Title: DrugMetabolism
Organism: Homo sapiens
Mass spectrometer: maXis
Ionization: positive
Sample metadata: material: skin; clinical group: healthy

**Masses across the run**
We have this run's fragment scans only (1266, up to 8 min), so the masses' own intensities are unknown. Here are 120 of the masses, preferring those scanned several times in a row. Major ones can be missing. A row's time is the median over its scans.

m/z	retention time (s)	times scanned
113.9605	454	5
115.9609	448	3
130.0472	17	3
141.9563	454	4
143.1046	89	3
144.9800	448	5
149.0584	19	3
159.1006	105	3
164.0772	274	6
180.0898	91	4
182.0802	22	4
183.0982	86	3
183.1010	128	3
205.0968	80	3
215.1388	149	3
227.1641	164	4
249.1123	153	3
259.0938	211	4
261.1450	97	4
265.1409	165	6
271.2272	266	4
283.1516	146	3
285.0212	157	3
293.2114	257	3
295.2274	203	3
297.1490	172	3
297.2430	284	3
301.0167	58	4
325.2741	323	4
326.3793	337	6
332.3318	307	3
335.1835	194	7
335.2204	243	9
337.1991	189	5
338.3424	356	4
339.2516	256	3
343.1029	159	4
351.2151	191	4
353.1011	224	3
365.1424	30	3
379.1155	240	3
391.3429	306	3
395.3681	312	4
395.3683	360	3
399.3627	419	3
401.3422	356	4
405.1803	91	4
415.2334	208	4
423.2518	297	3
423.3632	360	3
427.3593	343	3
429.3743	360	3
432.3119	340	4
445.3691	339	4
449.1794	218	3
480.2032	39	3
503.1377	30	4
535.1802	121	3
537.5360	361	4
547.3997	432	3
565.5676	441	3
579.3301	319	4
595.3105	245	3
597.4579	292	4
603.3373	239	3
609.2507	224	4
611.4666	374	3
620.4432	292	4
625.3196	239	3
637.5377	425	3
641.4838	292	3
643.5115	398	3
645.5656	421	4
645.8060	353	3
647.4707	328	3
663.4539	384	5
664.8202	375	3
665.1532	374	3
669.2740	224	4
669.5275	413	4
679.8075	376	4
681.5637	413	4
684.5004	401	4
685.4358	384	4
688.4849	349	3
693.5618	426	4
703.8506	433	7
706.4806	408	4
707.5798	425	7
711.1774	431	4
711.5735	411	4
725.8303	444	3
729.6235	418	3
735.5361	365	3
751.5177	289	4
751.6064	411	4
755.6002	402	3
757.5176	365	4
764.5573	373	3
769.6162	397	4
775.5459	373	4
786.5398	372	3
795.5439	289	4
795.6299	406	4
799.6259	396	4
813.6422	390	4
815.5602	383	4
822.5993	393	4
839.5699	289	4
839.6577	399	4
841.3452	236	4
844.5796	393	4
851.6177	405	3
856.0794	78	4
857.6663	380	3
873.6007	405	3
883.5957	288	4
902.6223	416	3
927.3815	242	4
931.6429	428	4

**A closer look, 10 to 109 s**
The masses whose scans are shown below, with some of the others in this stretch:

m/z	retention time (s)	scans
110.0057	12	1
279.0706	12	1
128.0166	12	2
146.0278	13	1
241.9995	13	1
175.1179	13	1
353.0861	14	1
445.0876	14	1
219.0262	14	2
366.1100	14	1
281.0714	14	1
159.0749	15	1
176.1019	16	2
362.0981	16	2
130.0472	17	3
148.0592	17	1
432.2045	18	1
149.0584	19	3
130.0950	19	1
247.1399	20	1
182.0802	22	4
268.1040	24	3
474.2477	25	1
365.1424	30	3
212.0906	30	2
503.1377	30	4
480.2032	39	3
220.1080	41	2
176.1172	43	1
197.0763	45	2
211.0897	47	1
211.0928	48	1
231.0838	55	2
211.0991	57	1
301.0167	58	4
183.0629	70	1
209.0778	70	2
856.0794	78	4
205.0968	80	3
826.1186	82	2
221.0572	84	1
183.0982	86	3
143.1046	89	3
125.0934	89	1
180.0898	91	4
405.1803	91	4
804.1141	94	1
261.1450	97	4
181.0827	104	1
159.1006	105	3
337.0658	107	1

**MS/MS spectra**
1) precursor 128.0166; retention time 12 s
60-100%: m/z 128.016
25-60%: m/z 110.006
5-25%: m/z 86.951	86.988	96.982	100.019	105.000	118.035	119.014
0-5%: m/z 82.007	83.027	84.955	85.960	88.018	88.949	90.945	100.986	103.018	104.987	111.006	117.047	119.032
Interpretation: The ion is C5H6NOS+.

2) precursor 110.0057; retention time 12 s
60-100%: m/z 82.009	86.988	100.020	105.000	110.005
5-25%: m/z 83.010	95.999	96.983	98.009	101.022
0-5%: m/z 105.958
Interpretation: The ion is C5H4NS+. This ion alone may not settle the call. Much of the strong signal is not assigned to this ion.

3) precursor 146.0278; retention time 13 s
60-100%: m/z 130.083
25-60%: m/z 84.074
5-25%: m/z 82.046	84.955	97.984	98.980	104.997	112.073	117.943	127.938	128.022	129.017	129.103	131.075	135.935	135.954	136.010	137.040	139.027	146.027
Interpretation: Tentative composition C5H8NO2S+. This ion alone may not settle the call. Much of the strong signal is not assigned to this ion.

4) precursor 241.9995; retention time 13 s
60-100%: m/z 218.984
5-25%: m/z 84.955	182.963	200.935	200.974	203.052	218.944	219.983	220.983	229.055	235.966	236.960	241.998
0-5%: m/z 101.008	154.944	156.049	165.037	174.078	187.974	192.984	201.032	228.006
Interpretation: Likely inorganic or metal-containing ion.

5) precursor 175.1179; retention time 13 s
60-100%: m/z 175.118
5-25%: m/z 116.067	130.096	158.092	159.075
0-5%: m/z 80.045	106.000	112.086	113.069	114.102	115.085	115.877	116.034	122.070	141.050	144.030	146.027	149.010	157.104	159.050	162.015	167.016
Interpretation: The ion is C6H15N4O2+. Likely class: Carboxylic acids and derivatives.
Annotated peaks: 175.118 C6H15N4O2+ (precursor); 158.092 C6H12N3O2+; 130.096 C5H12N3O+; 122.070 C6H8N3+; 113.069 C5H9N2O+; 112.086 C5H10N3+

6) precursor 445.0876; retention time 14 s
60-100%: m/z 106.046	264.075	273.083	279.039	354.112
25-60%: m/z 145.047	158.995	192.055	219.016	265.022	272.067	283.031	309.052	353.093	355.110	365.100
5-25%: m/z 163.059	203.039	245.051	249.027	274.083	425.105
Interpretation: Likely metal adduct ion. A better scan would help confirm this.

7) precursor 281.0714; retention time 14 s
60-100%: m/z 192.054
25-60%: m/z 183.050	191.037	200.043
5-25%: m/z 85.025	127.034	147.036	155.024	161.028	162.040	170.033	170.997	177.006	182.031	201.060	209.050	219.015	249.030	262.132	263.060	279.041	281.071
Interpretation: Probably not a sample metabolite as such: calcium adduct ion, CaC12H17O5+.

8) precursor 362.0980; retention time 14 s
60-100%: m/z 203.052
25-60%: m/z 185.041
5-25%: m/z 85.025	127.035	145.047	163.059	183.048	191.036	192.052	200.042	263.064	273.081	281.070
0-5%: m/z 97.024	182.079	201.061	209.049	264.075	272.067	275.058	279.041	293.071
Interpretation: Formula candidates: C16H16N3O7+ 0.51. If right, neutral C16H15N3O7, [M+H]+. Under C16H16N3O7+: fragment formulas: 272.067 C13H10N3O4+, 264.075 C15H10N3O2+, 263.064 C12H11N2O5+, 185.041 C3H9N2O7+, 163.059 C6H11O5+.

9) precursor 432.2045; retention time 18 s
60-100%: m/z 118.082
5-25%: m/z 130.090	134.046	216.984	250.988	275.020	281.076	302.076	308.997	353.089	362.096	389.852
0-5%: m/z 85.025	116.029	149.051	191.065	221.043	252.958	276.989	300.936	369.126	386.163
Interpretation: Tentative composition C23H30NO7+. A better scan would help confirm this.

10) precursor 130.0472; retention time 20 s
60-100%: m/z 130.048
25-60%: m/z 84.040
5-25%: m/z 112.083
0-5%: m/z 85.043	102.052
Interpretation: The ion is C3H9NNaO3+. A better scan would help confirm this.
Annotated peaks: 130.048 C3H9NNaO3+ (precursor); 84.040 C2H7NNaO+

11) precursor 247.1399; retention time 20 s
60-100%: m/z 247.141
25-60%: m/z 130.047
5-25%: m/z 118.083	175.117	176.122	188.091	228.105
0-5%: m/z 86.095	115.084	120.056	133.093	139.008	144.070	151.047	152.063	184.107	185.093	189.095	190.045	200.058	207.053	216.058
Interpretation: Tentative composition C9H19N4O4+. A better scan would help confirm this.
Structure candidates for C9H18N4O4 [M+H]+, most likely first: 0.08 Octopine, CC(NC(CCCNC(=N)N)C(=O)O)C(=O)O; 0.03 CC(O)C(=O)NC(CCCNC(=N)N)C(=O)O (in silico); 0.89 none of these
Annotated peaks: 247.141 C9H19N4O4+ (precursor); 188.091 C8H14NO4+; 185.093 C8H13N2O3+; 184.107 C8H14N3O2+; 175.117 C6H15N4O2+; 120.056 C6H6N3+; 86.095 C5H12N+

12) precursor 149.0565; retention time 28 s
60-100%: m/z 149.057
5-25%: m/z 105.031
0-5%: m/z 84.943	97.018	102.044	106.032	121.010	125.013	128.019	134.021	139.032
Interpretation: Tentative composition C7H10NaO2+. A better scan would help confirm this.

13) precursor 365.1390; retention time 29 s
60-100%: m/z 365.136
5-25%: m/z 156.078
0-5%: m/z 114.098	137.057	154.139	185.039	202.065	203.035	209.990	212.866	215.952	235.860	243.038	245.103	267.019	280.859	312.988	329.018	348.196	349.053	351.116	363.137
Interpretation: Tentative composition C20H22NaO5+. This ion alone may not settle the call.

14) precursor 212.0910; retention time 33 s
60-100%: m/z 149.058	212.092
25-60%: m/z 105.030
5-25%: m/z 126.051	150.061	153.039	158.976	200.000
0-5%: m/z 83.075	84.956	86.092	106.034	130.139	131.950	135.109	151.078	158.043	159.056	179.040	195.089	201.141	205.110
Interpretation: Likely formula C10H10O4 ([M+NH4]+, ion C10H14NO4+).
Structure candidates for C10H10O4 [M+NH4]+, most likely first: 0.19 2-formyloxyethyl benzoate, O=COCCOC(=O)c1ccccc1 (in silico); 0.81 none of these
Annotated peaks: 212.092 C10H14NO4+ (precursor); 158.043 C6H8NO4+; 149.058 C9H9O2+

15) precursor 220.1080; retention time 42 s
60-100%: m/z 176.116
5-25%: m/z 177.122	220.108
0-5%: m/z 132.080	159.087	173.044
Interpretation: Losses from the precursor: CO2 to 176.116. Formula candidates: C11H14N3O2+ 0.52. If right, neutral C11H13N3O2, [M+H]+.

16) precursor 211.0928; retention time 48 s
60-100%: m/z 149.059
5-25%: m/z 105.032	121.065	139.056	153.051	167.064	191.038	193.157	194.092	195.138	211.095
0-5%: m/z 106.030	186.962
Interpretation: Tentative composition C9H16NaO4+. A better scan would help confirm this.

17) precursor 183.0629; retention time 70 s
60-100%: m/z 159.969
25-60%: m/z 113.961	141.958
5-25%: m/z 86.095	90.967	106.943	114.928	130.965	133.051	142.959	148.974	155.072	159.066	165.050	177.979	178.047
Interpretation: Likely inorganic or metal-containing ion. A better scan would help confirm this.

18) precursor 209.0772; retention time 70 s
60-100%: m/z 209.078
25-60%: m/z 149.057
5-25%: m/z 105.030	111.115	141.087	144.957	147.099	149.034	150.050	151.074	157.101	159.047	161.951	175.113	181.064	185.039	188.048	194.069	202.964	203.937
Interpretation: Tentative composition C9H14NaO4+. A better scan would help confirm this.

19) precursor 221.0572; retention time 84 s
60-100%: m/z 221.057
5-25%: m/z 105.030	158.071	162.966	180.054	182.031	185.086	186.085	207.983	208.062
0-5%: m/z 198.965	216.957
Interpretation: The ion is C10H10ClN4+. A better scan would help confirm this.

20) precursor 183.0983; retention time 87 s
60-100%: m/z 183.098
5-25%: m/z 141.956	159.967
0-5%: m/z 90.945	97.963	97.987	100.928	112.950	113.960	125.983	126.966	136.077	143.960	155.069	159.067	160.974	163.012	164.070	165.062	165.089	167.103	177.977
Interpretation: Likely inorganic or metal-containing ion. A better scan would help confirm this.

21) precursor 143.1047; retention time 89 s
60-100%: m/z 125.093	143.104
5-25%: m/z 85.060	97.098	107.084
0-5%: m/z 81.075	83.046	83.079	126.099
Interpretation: Tentative composition C6H16NaO2+. This ion alone may not settle the call.
Annotated peaks: 143.104 C6H16NaO2+ (precursor); 125.093 C6H14NaO+; 83.046 C3H8NaO+

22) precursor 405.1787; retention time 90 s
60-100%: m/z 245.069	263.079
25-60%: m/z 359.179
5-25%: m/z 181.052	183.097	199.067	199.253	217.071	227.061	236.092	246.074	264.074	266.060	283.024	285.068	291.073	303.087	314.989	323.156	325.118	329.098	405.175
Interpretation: Tentative composition C24H25N2O4+. A better scan would help confirm this.
Annotated peaks: 405.175 C24H25N2O4+ (precursor); 323.156 C23H19N2+; 291.073 C17H11N2O3+; 263.079 C16H11N2O2+; 245.069 C16H9N2O+; 236.092 C12H14NO4+

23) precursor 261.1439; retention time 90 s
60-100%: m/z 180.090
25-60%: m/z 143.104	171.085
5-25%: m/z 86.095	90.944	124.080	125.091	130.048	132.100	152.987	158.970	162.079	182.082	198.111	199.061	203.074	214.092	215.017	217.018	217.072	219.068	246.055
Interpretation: [M+H]+ of C11H20N2O5; a weak lead is gamma-Glutamylleucine, CC(C)CC(NC(=O)CCC(N)C(=O)O)C(=O)O or something close to it. Likely class: Carboxylic acids and derivatives.
Structure candidates for C11H20N2O5 [M+H]+, most likely first: 0.14 gamma-Glutamylleucine, CC(C)CC(NC(=O)CCC(N)C(=O)O)C(=O)O; 0.10 gamma-Glu-Ile, CCC(C)C(NC(=O)CCC(N)C(=O)O)C(=O)O; 0.05 2-[[(4S)-4-amino-4-carboxybutanoyl]amino]hexanoic acid, CCCCC(NC(=O)CCC(N)C(=O)O)C(=O)O; 0.71 none of these
Annotated peaks: 198.111 C10H16NO3+; 182.082 C9H12NO3+; 132.100 C6H14NO2+; 130.048 C5H8NO3+; 86.095 C5H12N+

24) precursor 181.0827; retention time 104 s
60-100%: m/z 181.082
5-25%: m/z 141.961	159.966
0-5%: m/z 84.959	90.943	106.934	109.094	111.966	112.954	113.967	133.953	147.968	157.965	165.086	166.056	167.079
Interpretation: Likely inorganic or metal-containing ion. A better scan would help confirm this.

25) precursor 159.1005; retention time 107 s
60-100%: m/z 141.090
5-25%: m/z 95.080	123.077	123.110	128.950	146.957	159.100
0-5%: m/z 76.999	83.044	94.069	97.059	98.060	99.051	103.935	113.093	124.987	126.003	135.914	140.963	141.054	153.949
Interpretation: Likely formula C8H14O3 ([M+H]+, ion C8H15O3+). A better scan would help confirm this.
Annotated peaks: 159.100 C8H15O3+ (precursor); 141.090 C8H13O2+

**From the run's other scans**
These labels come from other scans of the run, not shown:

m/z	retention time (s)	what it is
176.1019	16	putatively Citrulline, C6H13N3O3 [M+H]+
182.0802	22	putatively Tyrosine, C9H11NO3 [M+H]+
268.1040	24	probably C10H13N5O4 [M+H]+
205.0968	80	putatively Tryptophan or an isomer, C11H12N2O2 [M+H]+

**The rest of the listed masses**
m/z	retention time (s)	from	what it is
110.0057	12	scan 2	probably C5H4NS+ (the spectrum may be mixed)
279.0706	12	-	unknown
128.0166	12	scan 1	probably C5H6NOS+
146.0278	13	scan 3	tentatively C5H8NO2S+ (the spectrum may be mixed)
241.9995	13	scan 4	probably an inorganic or metal-containing ion
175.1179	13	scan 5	C6H15N4O2+
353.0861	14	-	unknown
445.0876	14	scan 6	probably a metal adduct ion
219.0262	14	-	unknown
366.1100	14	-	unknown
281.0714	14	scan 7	probably a calcium adduct ion
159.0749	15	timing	probably [M+H-NH3]+ of the molecule that gives 176.1019 (putatively Citrulline)
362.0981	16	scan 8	unknown
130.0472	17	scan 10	probably C3H9NNaO3+
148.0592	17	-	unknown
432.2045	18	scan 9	tentatively C23H30NO7+
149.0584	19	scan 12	tentatively C7H10NaO2+
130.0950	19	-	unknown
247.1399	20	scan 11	tentatively C9H19N4O4+
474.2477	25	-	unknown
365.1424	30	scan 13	tentatively C20H22NaO5+
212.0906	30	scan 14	probably C10H10O4 [M+NH4]+
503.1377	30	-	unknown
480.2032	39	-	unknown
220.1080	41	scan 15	unknown
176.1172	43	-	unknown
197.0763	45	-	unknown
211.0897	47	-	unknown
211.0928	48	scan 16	tentatively C9H16NaO4+
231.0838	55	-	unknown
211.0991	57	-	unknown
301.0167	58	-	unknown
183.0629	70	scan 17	probably an inorganic or metal-containing ion
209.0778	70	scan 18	tentatively C9H14NaO4+
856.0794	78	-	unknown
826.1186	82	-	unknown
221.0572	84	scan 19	probably C10H10ClN4+
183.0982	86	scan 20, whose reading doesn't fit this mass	unknown
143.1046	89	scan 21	tentatively C6H16NaO2+
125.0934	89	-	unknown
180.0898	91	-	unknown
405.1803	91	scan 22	tentatively C24H25N2O4+
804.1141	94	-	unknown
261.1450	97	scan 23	tentatively gamma-Glutamylleucine or an isomer, C11H20N2O5 [M+H]+
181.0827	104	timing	probably [M+Na]+ of the molecule that gives 159.1006 (C8H14O3)
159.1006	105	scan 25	probably C8H14O3 [M+H]+
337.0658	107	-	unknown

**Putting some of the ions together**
- At 16 s, 2 masses probably come from one molecule, putatively Citrulline (C6H13N3O3): 176.1019 [M+H]+ and 159.0749 [M+H-NH3]+.
- At 105 s, 2 masses probably come from one molecule, C8H14O3: 159.1006 [M+H]+ and 181.0827 [M+Na]+.